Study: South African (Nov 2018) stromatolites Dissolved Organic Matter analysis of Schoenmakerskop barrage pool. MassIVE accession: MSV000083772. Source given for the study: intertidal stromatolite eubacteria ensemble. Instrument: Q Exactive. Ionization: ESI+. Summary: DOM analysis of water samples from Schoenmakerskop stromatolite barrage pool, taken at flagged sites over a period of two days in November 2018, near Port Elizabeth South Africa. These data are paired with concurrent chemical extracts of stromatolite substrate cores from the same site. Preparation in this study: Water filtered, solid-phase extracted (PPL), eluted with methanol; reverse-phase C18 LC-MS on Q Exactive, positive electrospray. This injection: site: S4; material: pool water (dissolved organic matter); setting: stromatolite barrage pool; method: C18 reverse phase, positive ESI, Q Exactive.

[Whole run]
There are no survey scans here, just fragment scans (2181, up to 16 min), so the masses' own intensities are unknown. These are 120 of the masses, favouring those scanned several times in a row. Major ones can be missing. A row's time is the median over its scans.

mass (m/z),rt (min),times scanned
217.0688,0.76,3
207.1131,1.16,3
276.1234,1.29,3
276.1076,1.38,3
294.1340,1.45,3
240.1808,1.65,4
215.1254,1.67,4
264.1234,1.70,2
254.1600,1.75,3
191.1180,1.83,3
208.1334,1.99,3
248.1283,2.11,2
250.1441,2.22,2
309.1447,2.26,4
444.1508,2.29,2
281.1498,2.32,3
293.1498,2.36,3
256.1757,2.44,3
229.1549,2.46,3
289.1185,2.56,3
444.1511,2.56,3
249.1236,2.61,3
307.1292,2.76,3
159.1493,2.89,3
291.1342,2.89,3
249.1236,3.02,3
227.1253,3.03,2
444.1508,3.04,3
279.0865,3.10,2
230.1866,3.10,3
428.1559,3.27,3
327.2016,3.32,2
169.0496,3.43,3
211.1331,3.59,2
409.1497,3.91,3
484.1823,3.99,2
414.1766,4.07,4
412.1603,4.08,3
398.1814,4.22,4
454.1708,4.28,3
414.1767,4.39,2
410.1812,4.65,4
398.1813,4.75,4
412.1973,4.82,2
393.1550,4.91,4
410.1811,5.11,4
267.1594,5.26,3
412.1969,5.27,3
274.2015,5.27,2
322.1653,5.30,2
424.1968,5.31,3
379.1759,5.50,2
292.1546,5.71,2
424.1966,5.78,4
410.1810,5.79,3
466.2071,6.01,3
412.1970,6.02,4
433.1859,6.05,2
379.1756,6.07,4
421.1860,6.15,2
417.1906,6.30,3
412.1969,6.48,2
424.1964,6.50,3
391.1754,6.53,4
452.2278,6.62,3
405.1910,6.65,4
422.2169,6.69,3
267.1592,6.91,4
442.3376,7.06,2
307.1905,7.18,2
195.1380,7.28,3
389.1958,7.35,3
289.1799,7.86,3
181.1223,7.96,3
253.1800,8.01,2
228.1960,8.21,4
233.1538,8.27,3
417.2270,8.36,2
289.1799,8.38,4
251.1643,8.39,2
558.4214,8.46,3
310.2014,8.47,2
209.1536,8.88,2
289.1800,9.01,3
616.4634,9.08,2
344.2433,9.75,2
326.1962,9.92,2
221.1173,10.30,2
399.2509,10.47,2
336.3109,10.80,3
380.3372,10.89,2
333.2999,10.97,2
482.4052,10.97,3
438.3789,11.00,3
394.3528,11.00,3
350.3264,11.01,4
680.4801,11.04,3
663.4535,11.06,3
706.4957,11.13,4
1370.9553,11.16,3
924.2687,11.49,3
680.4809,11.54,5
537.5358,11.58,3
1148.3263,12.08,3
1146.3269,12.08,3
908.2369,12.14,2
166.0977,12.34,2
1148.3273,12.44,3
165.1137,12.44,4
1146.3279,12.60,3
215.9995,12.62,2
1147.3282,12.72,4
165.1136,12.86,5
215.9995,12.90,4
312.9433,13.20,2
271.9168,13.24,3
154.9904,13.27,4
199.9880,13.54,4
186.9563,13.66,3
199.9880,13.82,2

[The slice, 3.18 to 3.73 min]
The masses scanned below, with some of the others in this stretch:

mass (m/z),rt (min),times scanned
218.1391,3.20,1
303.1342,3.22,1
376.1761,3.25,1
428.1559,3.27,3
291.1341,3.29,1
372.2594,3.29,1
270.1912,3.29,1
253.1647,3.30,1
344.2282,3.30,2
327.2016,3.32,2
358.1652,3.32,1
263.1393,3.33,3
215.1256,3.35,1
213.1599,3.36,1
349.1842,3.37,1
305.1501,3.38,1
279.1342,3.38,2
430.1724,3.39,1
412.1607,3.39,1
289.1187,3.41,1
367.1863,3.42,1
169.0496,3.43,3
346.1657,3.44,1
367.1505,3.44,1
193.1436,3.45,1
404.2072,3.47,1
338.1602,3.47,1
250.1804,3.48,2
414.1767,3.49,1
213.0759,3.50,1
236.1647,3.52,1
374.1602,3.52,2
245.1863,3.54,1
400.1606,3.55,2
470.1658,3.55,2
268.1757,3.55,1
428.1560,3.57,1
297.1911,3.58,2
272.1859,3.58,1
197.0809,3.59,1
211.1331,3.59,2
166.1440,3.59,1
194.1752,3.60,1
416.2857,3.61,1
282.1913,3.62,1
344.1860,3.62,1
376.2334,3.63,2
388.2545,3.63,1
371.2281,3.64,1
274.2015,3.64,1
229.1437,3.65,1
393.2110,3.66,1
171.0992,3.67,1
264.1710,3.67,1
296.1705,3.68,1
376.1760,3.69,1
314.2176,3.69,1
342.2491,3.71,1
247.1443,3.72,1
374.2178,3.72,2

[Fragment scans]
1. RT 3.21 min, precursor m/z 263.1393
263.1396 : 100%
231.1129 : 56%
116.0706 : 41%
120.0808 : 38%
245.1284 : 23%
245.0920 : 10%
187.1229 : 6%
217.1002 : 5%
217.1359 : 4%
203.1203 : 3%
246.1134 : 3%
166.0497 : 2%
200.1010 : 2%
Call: Ion formula C14H19N2O3+; adduct and structure open.

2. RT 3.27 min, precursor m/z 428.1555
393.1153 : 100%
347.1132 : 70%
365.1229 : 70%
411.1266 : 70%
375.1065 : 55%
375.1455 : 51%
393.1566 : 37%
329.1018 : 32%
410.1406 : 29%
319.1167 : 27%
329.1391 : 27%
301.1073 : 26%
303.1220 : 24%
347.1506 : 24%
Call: Ion C19H26NO10+, likely [M+NH4]+ of C19H22O10; structure open.

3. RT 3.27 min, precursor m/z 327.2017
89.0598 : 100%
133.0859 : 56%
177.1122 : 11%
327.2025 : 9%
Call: Ion formula C14H31O8+; adduct and structure open. Class: Organooxygen compounds.

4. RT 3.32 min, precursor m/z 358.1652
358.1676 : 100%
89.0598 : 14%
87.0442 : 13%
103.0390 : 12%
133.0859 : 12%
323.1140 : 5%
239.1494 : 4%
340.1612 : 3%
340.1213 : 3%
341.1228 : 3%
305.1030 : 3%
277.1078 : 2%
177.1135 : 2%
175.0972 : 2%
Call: Small ions: 103.0390 C4H7O3+, 89.0598 C4H9O2+, 87.0442 C4H7O2+. Commonly read as 89.0598 (polyethylene glycol unit), though other structures fit. Formula candidates: C20H24NO5+, score 0.69. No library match.

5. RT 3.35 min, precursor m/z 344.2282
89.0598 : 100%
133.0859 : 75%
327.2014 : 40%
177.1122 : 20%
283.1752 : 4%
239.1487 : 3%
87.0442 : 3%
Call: Neutral losses: NH3 to 327.2014. Likely heptaethylene glycol, OCCOCCOCCOCCOCCOCCOCCO (C14H30O8, [M+NH4]+). Class: Organooxygen compounds.
Structure candidates for C14H30O8 [M+NH4]+, most likely first:
- heptaethylene glycol, OCCOCCOCCOCCOCCOCCOCCO 80%
- something else 20%

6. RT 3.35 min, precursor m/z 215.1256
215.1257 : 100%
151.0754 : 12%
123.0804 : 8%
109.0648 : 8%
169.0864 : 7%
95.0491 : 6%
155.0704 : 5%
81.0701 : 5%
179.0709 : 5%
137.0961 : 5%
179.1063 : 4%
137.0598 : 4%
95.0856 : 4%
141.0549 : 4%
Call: Ion formula probably C9H20NaO4+. This ion alone may not settle the call.

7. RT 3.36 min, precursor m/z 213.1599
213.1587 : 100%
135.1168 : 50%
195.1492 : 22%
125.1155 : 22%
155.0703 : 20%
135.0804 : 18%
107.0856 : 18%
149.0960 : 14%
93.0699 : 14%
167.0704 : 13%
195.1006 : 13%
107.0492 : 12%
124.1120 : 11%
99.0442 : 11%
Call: Neutral losses: H2O to 195.1492. Ion formula probably C11H21N2O2+.

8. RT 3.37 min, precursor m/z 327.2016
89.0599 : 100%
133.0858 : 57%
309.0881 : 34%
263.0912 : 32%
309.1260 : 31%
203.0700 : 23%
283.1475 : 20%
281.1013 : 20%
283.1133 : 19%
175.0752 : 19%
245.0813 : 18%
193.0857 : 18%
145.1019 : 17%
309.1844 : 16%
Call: Appears at about the same time as scan 5, and together they fit one molecule, C14H30O8, as [M+NH4]+ there and [M+H]+ here. [M+H]+ of C14H30O8; best candidate, uncertain: heptaethylene glycol, OCCOCCOCCOCCOCCOCCOCCO.
Structure candidates for C14H30O8 [M+H]+, most likely first:
- heptaethylene glycol, OCCOCCOCCOCCOCCOCCOCCO 61%
- CCOC(O)COCCOCCOCCOCCOCCO 5%
- something else 34%

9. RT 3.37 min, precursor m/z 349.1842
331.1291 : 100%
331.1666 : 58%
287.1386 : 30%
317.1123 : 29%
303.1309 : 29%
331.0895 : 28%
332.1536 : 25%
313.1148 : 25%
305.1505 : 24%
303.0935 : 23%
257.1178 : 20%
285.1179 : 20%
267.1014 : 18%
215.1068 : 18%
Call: Elutes with scan 5, and together they fit one molecule, C14H30O8, as [M+NH4]+ there and [M+Na]+ here. From this scan alone: No formula scored well. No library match.

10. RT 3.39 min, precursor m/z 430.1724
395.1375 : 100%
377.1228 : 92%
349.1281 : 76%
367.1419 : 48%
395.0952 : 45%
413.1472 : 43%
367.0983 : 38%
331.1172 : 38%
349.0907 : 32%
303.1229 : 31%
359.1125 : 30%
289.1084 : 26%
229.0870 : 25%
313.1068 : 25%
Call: Ion C19H28NO10+, likely [M+NH4]+ of C19H24O10; structure open.

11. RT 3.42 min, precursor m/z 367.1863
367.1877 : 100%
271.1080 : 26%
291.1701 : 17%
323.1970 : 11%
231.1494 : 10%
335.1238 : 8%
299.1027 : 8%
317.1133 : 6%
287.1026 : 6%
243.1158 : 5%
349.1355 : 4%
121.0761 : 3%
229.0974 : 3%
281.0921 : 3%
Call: Neutral losses: CO2 to 323.1970. Small ions: 121.0761 C7H9N2+. Formula candidates: C18H27N2O6+, score 0.28. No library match.

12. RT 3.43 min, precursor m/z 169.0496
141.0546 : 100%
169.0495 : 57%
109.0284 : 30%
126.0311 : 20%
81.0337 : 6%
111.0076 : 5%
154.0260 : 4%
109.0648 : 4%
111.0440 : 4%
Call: Ion C8H9O4+, likely [M+H]+ of C8H8O4; structure open.

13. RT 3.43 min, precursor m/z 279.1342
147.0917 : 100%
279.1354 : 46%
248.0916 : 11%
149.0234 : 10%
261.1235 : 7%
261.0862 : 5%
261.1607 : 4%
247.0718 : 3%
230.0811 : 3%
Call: Neutral losses: CH5N to 248.0916, C5H8O4 to 147.0917. Likely alpha-ribazole, Cc1cc2ncn(C3OC(CO)C(O)C3O)c2cc1C (C14H18N2O4, [M+H]+). Class: Nucleoside and nucleotide analogues.
Structure candidates for C14H18N2O4 [M+H]+, most likely first:
- alpha-ribazole, Cc1cc2ncn(C3OC(CO)C(O)C3O)c2cc1C 78%
- something else 22%

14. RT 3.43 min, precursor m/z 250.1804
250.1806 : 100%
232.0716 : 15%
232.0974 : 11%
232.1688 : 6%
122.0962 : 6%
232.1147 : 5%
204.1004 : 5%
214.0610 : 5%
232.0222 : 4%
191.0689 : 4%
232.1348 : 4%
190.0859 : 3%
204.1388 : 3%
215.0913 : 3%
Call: Neutral losses: H2O to 232.1688, C2H6O to 204.1388. Ion formula probably C15H24NO2+. This scan alone may not settle the call.

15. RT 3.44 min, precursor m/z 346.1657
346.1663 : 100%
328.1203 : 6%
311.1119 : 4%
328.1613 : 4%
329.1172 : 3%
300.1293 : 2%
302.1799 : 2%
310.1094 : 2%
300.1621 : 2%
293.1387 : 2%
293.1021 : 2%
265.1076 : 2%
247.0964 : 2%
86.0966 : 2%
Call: Small ions: 86.0966 C5H12N+. Commonly read as 86.0966 (leucine or isoleucine immonium), though other structures fit. No formula scored well. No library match.

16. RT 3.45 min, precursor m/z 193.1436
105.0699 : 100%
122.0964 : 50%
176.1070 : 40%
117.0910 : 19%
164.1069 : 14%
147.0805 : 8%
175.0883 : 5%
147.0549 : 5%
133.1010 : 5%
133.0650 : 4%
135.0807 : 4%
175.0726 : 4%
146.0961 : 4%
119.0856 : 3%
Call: Ion C9H21O4+, likely [M+H]+ of C9H20O4; structure open.

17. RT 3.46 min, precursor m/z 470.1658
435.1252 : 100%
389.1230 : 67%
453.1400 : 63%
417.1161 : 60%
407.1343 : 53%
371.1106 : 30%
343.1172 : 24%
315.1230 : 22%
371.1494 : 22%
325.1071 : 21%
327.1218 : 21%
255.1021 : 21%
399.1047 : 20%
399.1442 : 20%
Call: Neutral losses: NH3 to 453.1400. No formula scored well. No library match.

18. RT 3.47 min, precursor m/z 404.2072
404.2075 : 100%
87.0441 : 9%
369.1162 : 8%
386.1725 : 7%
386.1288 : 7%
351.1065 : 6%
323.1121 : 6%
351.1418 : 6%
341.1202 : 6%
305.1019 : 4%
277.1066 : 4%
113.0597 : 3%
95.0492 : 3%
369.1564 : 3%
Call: Ion formula probably C22H30NO6+.

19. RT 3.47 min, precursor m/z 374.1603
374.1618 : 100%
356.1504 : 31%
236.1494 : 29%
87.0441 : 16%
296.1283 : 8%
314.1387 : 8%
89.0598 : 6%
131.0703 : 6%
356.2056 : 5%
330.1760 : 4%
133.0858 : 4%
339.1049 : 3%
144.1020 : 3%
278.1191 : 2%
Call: Ion formula probably C20H24NO6+.
Structure candidates for C20H23NO6 [M+H]+, most likely first:
- CCCCC1OC(CC(=O)O)Cc2cc3c(c(O)c21)C(=O)C=C(NC)C3=O 32%
- something else 68%

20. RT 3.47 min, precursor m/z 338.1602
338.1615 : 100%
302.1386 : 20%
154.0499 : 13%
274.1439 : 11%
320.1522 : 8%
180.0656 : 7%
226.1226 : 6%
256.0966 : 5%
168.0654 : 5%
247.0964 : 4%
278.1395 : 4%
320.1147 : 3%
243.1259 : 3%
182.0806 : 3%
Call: Ion C17H24NO6+, likely [M+H]+ of C17H23NO6; structure open.

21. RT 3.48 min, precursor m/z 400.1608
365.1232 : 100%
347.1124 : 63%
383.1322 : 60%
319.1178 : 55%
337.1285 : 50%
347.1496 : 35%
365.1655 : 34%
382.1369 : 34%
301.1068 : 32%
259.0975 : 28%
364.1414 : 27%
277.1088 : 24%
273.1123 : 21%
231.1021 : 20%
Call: Ion C18H26NO9+, likely [M+NH4]+ of C18H22O9; structure open.

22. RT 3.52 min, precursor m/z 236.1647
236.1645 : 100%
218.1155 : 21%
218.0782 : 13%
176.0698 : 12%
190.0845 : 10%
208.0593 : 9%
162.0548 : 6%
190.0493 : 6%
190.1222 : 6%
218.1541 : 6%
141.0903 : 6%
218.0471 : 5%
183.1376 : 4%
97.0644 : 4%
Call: Neutral losses: H2O to 218.1541, C2H6O to 190.1222. Ion formula probably C14H22NO2+.

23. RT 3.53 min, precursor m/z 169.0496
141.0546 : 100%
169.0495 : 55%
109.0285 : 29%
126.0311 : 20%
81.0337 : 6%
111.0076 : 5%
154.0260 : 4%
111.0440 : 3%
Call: Ion C8H9O4+, likely [M+H]+ of C8H8O4; structure open.

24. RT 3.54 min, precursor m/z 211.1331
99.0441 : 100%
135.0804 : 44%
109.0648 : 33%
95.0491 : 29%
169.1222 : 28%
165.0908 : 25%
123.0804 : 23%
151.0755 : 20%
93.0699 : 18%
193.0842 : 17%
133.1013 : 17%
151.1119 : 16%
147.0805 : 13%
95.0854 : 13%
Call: Ion formula C12H19O3+; adduct and structure open.

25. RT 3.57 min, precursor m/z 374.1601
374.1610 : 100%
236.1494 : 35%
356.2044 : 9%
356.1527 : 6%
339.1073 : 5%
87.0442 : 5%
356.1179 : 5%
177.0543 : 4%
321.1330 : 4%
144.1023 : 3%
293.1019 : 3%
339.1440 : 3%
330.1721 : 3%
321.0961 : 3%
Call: Ion formula probably C20H24NO6+. This scan alone may not settle the call.

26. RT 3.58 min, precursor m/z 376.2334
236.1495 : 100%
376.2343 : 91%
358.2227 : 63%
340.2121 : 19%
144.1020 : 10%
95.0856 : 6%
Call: Neutral losses: H2O to 358.2227, 2 H2O to 340.2121. Tentatively the lipid LDGTS 8:1;O (C18H33NO7, [M+H]+).

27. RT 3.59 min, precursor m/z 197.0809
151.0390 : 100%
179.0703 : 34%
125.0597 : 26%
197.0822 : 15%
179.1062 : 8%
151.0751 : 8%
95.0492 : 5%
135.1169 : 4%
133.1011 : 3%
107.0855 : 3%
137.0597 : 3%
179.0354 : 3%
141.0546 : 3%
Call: Neutral losses: H2O to 179.0703, C2H6O to 151.0390. [M+H]+ of C10H12O4; best candidate, uncertain: beta-Hydroxypropiovanillone, COc1cc(C(=O)CCO)ccc1O. Class: Organooxygen compounds.
Structure candidates for C10H12O4 [M+H]+, most likely first:
- beta-Hydroxypropiovanillone, COc1cc(C(=O)CCO)ccc1O 58%
- 3-hydroxy-1-(3-hydroxy-4-methoxyphenyl)propan-1-one, COc1ccc(C(=O)CCO)cc1O 3%
- something else 39%

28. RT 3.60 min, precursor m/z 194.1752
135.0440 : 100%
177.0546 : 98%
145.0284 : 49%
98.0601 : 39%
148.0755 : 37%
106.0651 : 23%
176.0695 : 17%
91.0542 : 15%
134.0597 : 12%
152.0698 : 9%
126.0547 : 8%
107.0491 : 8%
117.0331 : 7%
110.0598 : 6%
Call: No formula scored well. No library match.

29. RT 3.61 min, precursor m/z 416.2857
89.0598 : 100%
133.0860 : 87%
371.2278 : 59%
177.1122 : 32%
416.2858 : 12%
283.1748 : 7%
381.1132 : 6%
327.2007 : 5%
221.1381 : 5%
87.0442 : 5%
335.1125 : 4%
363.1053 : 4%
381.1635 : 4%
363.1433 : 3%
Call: Neutral losses: C2H7N to 371.2278. Ion C18H42NO9+, likely [M+NH4]+ of C18H38O9; structure open. Class: Organooxygen compounds.
Structure candidates for C18H38O9 [M+NH4]+, most likely first:
- 3,6,9,12,15,18,21,24-octaoxahexacosan-1-ol, CCOCCOCCOCCOCCOCCOCCOCCOCCO 41%
- something else 59%

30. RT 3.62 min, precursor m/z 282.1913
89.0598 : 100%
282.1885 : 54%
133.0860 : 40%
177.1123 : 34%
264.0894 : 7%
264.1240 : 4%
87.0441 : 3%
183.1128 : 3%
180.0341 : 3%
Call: Small ions: 89.0598 C4H9O2+. Commonly read as 89.0598 (polyethylene glycol unit), though other structures fit. Formula candidates: C12H28NO6+, score 0.73. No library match.

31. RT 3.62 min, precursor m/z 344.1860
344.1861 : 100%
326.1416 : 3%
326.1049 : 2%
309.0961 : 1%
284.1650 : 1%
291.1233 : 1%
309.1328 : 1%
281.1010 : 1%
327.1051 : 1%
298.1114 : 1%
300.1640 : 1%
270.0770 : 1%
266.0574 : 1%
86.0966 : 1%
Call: Neutral losses: C2H4O2 to 284.1650. Ion formula probably C20H26NO4+.

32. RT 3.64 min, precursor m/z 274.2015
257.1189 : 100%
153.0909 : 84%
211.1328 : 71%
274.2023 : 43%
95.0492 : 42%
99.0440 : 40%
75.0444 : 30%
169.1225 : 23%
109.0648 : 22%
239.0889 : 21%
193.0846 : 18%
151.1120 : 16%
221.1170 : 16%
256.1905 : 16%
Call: Neutral losses: H2O to 256.1905. Ion formula probably C14H28NO4+. This scan alone may not settle the call.

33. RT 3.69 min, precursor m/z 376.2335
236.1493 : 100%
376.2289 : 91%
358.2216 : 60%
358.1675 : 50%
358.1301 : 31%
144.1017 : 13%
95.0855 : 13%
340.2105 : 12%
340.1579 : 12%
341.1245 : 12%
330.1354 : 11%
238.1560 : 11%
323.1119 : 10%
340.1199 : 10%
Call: Neutral losses: H2O to 358.2216. Ion formula probably C18H34NO7+. This ion alone may not settle the call.

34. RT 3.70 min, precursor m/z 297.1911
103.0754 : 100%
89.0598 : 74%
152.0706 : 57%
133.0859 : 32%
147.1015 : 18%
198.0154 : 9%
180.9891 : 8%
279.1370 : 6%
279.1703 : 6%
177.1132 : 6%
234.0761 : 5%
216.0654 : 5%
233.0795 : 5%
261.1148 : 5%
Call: Small ions: 152.0706 C8H10NO2+, 147.1015 C7H15O3+, 103.0754 C5H11O2+, 89.0598 C4H9O2+. Commonly read as 89.0598 (polyethylene glycol unit), though other structures fit. No formula scored well. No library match.

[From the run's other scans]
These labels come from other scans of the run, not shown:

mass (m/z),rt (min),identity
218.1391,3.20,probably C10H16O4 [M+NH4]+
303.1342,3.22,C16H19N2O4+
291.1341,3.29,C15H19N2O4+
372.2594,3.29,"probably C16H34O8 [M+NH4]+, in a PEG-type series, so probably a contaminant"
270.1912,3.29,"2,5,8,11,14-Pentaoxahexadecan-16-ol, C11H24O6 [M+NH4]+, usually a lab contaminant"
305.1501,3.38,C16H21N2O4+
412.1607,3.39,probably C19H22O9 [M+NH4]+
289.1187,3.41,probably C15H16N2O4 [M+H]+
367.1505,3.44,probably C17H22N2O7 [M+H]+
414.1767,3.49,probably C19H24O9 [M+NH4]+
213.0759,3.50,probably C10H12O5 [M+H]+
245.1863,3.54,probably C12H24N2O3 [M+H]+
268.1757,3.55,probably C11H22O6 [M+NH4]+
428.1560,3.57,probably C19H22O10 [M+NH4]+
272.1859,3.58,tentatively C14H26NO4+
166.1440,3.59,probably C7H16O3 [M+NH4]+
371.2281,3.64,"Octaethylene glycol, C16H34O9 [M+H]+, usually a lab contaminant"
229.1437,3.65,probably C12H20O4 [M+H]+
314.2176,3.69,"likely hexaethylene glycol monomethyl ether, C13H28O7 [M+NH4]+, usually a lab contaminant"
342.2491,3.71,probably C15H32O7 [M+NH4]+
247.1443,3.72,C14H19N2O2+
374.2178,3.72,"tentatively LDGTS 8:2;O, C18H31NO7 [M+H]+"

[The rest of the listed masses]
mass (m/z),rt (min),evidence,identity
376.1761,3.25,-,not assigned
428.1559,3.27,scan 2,probably C19H22O10 [M+NH4]+
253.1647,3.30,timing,"probably [M+H]+ of the molecule that gives 270.1912 (2,5,8,11,14-Pentaoxahexadecan-16-ol), usually a lab contaminant"
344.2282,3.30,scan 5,"likely heptaethylene glycol, C14H30O8 [M+NH4]+, usually a lab contaminant"
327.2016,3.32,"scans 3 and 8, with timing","probably [M+H]+ of the molecule that gives 344.2282 (likely heptaethylene glycol), usually a lab contaminant"
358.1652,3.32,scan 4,not assigned
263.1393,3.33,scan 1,C14H19N2O3+
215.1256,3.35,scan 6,tentatively C9H20NaO4+
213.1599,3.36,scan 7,tentatively C11H21N2O2+
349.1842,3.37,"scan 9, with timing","probably [M+Na]+ of the molecule that gives 344.2282 (likely heptaethylene glycol), usually a lab contaminant"
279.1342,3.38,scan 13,"likely alpha-ribazole, C14H18N2O4 [M+H]+"
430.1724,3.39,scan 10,probably C19H24O10 [M+NH4]+
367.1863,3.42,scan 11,not assigned
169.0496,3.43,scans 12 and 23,probably C8H8O4 [M+H]+
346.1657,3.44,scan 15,not assigned
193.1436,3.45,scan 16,probably C9H20O4 [M+H]+
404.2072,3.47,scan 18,tentatively C22H30NO6+
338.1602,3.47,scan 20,probably C17H23NO6 [M+H]+
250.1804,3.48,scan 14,tentatively C15H24NO2+
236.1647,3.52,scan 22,tentatively C14H22NO2+
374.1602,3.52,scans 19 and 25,tentatively C20H24NO6+
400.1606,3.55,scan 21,probably C18H22O9 [M+NH4]+
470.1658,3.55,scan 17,not assigned
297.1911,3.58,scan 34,not assigned
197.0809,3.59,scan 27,"tentatively beta-Hydroxypropiovanillone, C10H12O4 [M+H]+"
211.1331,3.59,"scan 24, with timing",probably [M+H-H2O]+ of the molecule that gives 229.1437 (C12H20O4)
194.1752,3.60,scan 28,not assigned
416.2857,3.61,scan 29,"probably C18H38O9 [M+NH4]+, in a PEG-type series, so probably a contaminant"
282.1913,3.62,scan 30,not assigned
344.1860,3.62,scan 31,tentatively C20H26NO4+
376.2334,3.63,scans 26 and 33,"tentatively LDGTS 8:1;O, C18H33NO7 [M+H]+"
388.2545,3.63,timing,"probably [M+NH4]+ of the molecule that gives 371.2281 (Octaethylene glycol), usually a lab contaminant"
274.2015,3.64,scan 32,tentatively C14H28NO4+
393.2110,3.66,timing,"probably [M+Na]+ of the molecule that gives 371.2281 (Octaethylene glycol), usually a lab contaminant"
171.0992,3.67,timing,probably [M+Na]+ of the molecule that gives 166.1440 (C7H16O3)
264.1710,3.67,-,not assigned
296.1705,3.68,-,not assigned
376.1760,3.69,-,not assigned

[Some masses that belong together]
- At 3.29 min, 2 masses probably come from one molecule, 2,5,8,11,14-Pentaoxahexadecan-16-ol (C11H24O6), usually a lab contaminant: 270.1912 [M+NH4]+ and 253.1647 [M+H]+.
- At 3.30 min, 3 masses probably come from one molecule, likely heptaethylene glycol (C14H30O8), usually a lab contaminant: 344.2282 [M+NH4]+, 327.2016 [M+H]+ and 349.1842 [M+Na]+.
- At 3.59 min, 2 masses probably come from one molecule, C7H16O3: 166.1440 [M+NH4]+ and 171.0992 [M+Na]+.
- At 3.64 min, 3 masses probably come from one molecule, Octaethylene glycol (C16H34O9), usually a lab contaminant: 371.2281 [M+H]+, 393.2110 [M+Na]+ and 388.2545 [M+NH4]+.
- At 3.65 min, 2 masses probably come from one molecule, C12H20O4: 229.1437 [M+H]+ and 211.1331 [M+H-H2O]+.